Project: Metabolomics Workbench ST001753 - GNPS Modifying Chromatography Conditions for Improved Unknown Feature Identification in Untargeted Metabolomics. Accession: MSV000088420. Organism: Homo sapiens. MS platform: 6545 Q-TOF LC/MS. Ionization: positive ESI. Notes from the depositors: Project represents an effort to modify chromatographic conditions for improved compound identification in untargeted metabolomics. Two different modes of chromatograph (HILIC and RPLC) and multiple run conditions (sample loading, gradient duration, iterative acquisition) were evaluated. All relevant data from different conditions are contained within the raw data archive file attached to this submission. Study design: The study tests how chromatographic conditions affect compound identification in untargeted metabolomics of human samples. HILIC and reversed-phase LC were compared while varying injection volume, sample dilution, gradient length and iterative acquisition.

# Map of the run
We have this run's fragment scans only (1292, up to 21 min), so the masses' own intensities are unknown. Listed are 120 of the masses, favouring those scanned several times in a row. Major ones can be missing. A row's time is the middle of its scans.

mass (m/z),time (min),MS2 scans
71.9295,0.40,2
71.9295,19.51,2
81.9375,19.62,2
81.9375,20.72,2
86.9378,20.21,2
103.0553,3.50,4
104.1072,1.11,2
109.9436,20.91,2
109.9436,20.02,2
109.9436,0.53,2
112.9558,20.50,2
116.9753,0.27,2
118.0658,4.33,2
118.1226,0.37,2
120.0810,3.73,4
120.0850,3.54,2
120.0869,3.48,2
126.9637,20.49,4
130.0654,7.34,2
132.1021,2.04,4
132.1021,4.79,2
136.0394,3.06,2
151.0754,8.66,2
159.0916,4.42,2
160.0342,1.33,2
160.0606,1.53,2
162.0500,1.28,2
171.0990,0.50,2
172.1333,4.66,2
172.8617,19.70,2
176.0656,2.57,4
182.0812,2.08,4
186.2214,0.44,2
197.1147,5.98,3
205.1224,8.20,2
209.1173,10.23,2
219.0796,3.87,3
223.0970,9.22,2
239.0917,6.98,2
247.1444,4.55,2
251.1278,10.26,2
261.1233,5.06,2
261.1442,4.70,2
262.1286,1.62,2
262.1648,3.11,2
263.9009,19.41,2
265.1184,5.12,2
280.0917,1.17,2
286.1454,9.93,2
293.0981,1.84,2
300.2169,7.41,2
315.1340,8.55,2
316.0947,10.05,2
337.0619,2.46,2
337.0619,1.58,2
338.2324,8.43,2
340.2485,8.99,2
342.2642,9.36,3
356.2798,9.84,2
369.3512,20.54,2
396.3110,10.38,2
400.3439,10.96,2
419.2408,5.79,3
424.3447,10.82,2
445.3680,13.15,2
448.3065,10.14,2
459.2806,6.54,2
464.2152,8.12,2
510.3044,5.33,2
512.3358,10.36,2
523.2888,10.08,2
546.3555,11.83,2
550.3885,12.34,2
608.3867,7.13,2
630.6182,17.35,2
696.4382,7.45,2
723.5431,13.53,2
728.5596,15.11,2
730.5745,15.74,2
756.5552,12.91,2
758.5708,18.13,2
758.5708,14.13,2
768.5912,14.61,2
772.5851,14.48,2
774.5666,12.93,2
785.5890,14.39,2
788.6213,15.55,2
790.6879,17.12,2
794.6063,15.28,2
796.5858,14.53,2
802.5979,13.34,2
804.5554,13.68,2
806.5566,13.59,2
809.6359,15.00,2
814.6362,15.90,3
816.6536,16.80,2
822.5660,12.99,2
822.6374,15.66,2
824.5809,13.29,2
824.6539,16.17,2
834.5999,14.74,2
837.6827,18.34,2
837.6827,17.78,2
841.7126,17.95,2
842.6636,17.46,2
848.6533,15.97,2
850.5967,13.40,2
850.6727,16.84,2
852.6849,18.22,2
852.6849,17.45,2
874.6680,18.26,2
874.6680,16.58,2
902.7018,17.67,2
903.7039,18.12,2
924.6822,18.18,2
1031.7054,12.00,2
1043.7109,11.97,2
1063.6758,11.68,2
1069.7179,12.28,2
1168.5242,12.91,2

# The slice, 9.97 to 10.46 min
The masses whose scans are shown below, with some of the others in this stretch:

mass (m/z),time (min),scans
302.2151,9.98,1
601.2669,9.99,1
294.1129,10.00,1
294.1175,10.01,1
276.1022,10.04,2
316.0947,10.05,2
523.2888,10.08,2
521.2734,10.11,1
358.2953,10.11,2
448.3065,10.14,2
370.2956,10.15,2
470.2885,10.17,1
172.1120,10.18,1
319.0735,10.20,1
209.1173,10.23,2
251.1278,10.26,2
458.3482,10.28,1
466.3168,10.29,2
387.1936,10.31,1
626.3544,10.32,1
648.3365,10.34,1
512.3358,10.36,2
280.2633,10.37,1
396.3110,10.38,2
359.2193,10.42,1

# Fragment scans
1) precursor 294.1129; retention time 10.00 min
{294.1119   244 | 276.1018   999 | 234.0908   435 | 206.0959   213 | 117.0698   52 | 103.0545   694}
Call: [M+H]+, C18H15NO3, O=C(O)CCc1nc(-c2ccccc2)c(-c2ccccc2)o1, oxaprozin [level 2] Regioisomers cannot be ruled out by MS2.
Peaks:
  294.1119 C18H16NO3+ precursor
  276.1018 C18H14NO2+ (H2O lost)
  234.0908 C16H12NO+ from *Cc1nc(-c2ccccc2)c(-c2ccccc2)o1
  206.0959 C15H12N+ (C3H4O3 lost)
  117.0698 C9H9+
  103.0545 C8H7+

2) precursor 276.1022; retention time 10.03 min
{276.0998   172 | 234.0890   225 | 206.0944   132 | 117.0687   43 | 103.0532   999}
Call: Appears at about the same time as scan 1, and the two masses fit one molecule, C18H15NO3, as [M+H]+ there and [M+H-H2O]+ here. Tentatively oxaprozin, O=C(O)CCc1nc(-c2ccccc2)c(-c2ccccc2)o1 (C18H15NO3, [M+H-H2O]+). This ion alone may not settle the call. (p = 0.55).
Peaks:
  276.0998 C18H14NO2+ precursor
  103.0532 C8H7+

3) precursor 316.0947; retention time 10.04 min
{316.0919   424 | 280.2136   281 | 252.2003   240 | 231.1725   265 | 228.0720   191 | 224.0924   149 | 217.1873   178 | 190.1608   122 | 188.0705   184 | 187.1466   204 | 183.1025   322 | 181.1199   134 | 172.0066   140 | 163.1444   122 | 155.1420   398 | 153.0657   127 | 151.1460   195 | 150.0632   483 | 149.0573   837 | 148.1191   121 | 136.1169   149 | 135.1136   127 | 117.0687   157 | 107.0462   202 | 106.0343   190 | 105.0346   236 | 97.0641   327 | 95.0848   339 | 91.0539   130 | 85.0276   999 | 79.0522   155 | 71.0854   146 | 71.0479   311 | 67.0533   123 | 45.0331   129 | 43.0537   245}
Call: Elutes with scan 1, and together they fit one molecule, C18H15NO3, as [M+H]+ there and [M+Na]+ here. Tentatively oxaprozin, O=C(O)CCc1nc(-c2ccccc2)c(-c2ccccc2)o1 (C18H15NO3, [M+Na]+).

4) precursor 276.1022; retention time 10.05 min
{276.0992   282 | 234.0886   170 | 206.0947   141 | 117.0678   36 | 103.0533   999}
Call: Comes out with scan 1, and the two masses fit one molecule, C18H15NO3, as [M+H]+ there and [M+H-H2O]+ here. Tentatively oxaprozin, O=C(O)CCc1nc(-c2ccccc2)c(-c2ccccc2)o1 (C18H15NO3, [M+H-H2O]+). This ion alone may not settle the call. (p = 0.55).
Peaks:
  276.0992 C18H14NO2+ precursor
  103.0533 C8H7+

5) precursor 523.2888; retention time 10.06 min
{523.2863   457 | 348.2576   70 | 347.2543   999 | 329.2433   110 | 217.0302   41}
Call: Likely formula C26H44O9 ([M+Na]+, ion C26H44NaO9+). (p = 0.99).
Peaks:
  523.2863 C26H44NaO9+ precursor
  347.2543 C20H36NaO3+
  329.2433 C20H34NaO2+
  217.0302 C6H10NaO7+

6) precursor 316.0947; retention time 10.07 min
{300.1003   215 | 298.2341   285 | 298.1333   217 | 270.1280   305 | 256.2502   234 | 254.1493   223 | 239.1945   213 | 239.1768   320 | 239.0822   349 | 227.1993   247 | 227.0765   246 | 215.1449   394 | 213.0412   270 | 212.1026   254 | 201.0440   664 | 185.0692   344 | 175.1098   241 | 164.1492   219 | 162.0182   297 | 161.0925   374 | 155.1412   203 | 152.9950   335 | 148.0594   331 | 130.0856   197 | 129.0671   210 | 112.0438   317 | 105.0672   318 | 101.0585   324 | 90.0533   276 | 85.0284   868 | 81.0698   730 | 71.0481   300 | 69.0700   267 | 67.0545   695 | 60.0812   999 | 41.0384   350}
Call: Elutes with scan 1, and the two masses fit one molecule, C18H15NO3, as [M+H]+ there and [M+Na]+ here. That would make the ion C18H15NNaO3+.

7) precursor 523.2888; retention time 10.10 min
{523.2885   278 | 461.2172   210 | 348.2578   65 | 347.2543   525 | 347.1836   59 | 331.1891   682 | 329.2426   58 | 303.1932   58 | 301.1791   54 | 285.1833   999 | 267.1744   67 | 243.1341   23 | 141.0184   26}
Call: Likely formula C26H44O9 ([M+Na]+, ion C26H44NaO9+). A better scan would help confirm this. (p = 0.92).
Peaks:
  523.2885 C26H44NaO9+ precursor
  347.2543 C20H36NaO3+
  347.1836 C18H28NaO5+
  331.1891 C18H28NaO4+
  329.2426 C20H34NaO2+
  267.1744 C19H23O+

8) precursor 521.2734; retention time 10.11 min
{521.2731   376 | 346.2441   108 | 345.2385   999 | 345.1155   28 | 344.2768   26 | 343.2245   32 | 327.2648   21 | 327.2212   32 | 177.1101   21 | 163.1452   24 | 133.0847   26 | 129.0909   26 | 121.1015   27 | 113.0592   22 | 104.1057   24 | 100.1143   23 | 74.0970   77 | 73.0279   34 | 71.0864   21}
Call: Best ion formula, uncertain: C26H42NaO9+. (p = 0.56).
Peaks:
  521.2731 C26H42NaO9+ precursor
  345.2385 C20H34NaO3+

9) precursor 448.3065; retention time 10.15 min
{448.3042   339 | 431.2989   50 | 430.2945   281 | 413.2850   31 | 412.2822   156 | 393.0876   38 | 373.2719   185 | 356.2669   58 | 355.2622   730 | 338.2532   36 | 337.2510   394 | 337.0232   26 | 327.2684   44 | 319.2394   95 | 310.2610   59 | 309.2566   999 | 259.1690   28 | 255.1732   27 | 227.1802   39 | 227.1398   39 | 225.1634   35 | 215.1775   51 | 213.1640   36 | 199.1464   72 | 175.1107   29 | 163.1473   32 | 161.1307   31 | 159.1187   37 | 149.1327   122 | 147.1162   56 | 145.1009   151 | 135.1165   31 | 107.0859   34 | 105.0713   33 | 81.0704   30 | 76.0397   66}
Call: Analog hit: 12-Ketolithocholic acid | CC(CCC(=O)O)C1CCC2C3CCC4CC(O)CCC4(C)C3CC(=O)C12C | [M+H]+ | delta +57.0215 | +C2H3NO. (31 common, 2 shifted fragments) Likely C26H41NO5, observed as [M+H]+. Reads as a glycine residue added. The scaffold is a hypothesis.
Peaks:
  448.3042 C26H42NO5+ precursor
  430.2945 C26H40NO4+ (H2O lost)
  412.2822 C26H38NO3+ (2 H2O lost)
  373.2719 C24H37O3+ (C2H5NO2 lost)
  355.2622 C24H35O2+ (C2H7NO3 lost)
  337.2510 C24H33O+
  327.2684 C23H35O+
  309.2566 C23H33+
  259.1690 C17H23O2+
  255.1732 C18H23O+
  227.1802 C17H23+
  225.1634 C17H21+
  213.1640 C16H21+
  163.1473 C12H19+
  149.1327 C11H17+
  147.1162 C11H15+
  145.1009 C11H13+
  135.1165 C10H15+
  107.0859 C8H11+
  81.0704 C6H9+

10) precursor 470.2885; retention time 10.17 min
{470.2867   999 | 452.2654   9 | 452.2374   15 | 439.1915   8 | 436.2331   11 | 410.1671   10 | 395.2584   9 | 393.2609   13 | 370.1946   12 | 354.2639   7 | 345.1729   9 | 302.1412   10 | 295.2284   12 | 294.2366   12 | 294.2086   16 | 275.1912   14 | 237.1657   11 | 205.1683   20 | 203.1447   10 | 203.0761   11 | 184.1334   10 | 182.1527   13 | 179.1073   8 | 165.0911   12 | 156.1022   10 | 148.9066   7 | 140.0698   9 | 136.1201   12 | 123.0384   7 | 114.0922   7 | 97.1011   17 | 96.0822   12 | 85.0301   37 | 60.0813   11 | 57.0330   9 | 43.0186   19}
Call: Comes out with scan 9, and together they fit one molecule, C26H41NO5, as [M+H]+ there and [M+Na]+ here. The ion is then C26H41NNaO5+.

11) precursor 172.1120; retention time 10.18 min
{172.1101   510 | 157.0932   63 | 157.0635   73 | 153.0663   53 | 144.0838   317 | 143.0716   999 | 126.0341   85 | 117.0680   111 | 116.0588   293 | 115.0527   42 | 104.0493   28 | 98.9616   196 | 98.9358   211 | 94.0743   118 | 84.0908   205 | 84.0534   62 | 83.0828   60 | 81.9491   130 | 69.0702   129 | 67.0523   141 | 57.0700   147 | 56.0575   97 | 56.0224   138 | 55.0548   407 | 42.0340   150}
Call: Fragments with one fitting formula: 55.0548 C4H7+, 42.0340 C2H4N+. No confident formula. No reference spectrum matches.

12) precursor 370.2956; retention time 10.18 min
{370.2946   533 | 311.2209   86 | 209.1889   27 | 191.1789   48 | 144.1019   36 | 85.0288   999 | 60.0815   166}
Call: Likely formula C21H40NO4 ([M]+, ion C21H40NO4+). (p = 0.89). Likely class: Fatty Acyls.
Peaks:
  370.2946 C21H40NO4+ precursor
  311.2209 C18H31O4+ (C3H9N lost)
  191.1789 C14H23+
  85.0288 C4H5O2+
  60.0815 C3H10N+

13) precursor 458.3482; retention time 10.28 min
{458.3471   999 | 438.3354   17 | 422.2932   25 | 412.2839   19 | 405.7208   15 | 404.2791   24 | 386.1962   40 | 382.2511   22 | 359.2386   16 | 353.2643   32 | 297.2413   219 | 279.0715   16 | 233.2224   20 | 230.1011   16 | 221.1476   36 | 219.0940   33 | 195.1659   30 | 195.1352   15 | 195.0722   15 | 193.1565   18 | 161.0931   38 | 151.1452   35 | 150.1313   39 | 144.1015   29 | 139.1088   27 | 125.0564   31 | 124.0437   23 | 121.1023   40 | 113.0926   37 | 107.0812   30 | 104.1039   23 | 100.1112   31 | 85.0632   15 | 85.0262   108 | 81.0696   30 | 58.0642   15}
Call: Best ion formula, uncertain: C25H48NO6+. A better scan would help confirm this.

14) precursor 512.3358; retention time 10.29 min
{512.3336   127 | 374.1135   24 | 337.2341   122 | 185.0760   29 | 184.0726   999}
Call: A weak lead: LPC 16:0;O, C24H50NO8P, [M+H]+. (p = 0.72).
Peaks:
  512.3336 C24H51NO8P+ precursor
  184.0726 C5H15NO4P+

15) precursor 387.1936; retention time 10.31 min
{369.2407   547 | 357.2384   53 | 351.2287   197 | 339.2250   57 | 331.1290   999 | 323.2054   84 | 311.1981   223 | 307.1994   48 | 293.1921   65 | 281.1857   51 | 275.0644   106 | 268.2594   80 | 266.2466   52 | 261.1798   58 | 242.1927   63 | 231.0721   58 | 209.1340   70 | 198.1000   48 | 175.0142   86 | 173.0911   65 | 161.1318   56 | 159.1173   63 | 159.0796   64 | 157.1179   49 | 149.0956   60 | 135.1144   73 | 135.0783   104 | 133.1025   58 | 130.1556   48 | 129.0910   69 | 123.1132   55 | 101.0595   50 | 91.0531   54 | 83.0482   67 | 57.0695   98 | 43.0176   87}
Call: Neutral losses: C4H8 to 331.1290. Fragments with one fitting formula: 173.0911 C7H13N2O3+, 161.1318 C12H17+, 159.1173 C12H15+, 129.0910 C7H13O2+, 57.0695 C4H9+, 43.0176 C2H3O+. No confident formula. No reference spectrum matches.

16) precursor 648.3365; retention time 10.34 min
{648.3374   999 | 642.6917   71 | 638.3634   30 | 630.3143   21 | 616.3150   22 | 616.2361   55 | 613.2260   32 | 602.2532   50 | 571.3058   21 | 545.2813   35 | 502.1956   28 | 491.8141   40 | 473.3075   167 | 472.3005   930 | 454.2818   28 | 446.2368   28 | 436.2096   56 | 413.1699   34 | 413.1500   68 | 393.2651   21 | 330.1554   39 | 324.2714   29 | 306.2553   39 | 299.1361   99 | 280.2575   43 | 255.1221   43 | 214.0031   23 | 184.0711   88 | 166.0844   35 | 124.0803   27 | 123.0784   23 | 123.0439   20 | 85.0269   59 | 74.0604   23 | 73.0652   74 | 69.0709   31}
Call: Likely formula C32H51NO11 ([M+Na]+, ion C32H51NNaO11+). (p = 0.89). Likely class: Steroids and steroid derivatives. This ion alone may not settle the call.
Peaks:
  648.3374 C32H51NNaO11+ precursor
  330.1554 C15H24NO7+
  299.1361 C14H21NO6+•
  255.1221 C13H19O5+
  73.0652 C4H9O+

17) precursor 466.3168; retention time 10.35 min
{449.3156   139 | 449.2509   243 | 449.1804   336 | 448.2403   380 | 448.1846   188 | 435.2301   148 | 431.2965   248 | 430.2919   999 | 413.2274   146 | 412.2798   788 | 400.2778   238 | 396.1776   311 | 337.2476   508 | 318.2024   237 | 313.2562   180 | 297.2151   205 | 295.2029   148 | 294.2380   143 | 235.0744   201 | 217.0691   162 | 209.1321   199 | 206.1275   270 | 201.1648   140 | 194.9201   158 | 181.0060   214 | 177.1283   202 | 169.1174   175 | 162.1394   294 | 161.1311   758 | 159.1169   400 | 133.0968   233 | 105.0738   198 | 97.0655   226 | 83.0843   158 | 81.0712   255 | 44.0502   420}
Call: [M+H]+ of C26H43NO6; a weak lead is glycocholic acid, CC(CCC(=O)NCC(=O)O)C1CCC2C3C(O)CC4CC(O)CCC4(C)C3CC(O)C12C or something close to it.

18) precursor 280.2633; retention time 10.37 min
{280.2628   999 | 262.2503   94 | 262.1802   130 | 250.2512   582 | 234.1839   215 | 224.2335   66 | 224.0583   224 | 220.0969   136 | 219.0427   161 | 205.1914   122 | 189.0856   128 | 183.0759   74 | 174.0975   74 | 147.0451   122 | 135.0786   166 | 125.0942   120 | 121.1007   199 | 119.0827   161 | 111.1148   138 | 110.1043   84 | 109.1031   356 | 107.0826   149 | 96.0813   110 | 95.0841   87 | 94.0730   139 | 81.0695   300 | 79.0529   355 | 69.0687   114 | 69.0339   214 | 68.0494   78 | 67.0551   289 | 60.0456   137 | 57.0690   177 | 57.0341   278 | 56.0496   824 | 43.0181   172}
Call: Ion formula C18H34NO+; adduct and structure open.

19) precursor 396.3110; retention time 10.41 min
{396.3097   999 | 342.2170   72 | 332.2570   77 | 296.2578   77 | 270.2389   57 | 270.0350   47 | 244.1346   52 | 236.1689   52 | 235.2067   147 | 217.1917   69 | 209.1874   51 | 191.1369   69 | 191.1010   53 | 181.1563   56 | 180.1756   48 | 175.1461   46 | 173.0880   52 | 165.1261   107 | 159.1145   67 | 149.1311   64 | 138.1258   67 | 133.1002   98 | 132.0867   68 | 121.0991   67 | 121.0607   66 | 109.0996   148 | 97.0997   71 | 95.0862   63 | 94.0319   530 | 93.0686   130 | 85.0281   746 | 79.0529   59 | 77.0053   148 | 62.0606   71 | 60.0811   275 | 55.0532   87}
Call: Ion formula C23H42NO4+; adduct and structure open. (p = 0.98). Likely class: Fatty Acyls.
Peaks:
  396.3097 C23H42NO4+ precursor
  332.2570 C21H34NO2+
  296.2578 C18H34NO2+
  235.2067 C16H27O+
  133.1002 C10H13+
  95.0862 C7H11+
  85.0281 C4H5O2+
  62.0606 C2H8NO+
  60.0811 C3H10N+
  55.0532 C4H7+

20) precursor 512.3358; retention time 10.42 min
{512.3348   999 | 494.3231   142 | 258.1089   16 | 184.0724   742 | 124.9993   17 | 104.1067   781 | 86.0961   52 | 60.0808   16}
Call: A weak lead: LPC 16:0;O, C24H50NO8P, [M+H]+. (p = 0.99).
Peaks:
  512.3348 C24H51NO8P+ precursor
  494.3231 C24H49NO7P+ (H2O lost)
  184.0724 C5H15NO4P+
  104.1067 C5H14NO+
  86.0961 C5H12N+

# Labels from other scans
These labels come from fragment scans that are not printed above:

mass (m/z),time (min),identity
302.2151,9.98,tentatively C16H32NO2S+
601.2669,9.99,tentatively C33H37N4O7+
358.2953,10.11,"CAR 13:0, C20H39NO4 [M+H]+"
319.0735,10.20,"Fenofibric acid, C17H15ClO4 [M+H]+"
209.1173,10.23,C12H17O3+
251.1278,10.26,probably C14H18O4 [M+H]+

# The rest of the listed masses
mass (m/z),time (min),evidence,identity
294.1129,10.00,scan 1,"putatively oxaprozin, C18H15NO3 [M+H]+"
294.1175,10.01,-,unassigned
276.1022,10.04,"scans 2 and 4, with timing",probably [M+H-H2O]+ of the molecule that gives 294.1129 (putatively oxaprozin)
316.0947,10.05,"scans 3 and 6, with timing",probably [M+Na]+ of the molecule that gives 294.1129 (putatively oxaprozin)
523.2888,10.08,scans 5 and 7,probably C26H44O9 [M+Na]+
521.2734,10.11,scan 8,tentatively C26H42NaO9+
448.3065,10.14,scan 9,probably C26H41NO5 [M+H]+
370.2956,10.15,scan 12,probably C21H40NO4 [M]+
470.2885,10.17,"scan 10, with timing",probably [M+Na]+ of the molecule that gives 448.3065 (C26H41NO5)
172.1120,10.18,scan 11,unassigned
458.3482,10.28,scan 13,tentatively C25H48NO6+
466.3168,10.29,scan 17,"tentatively glycocholic acid or an isomer, C26H43NO6 [M+H]+"
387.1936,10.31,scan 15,unassigned
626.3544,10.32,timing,probably [M+H]+ of the molecule that gives 648.3365 (C32H51NO11)
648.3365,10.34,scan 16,probably C32H51NO11 [M+Na]+
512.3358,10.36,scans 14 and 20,"tentatively LPC 16:0;O, C24H50NO8P [M+H]+"
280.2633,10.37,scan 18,probably C18H34NO+
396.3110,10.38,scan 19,C23H42NO4+
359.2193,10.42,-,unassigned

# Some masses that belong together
- At 10.00 min, 3 masses probably come from one molecule, putatively oxaprozin (C18H15NO3): 294.1129 [M+H]+, 316.0947 [M+Na]+ and 276.1022 [M+H-H2O]+.
- At 10.14 min, 2 masses probably come from one molecule, C26H41NO5: 448.3065 [M+H]+ and 470.2885 [M+Na]+.
- At 10.34 min, 2 masses probably come from one molecule, C32H51NO11: 648.3365 [M+Na]+ and 626.3544 [M+H]+.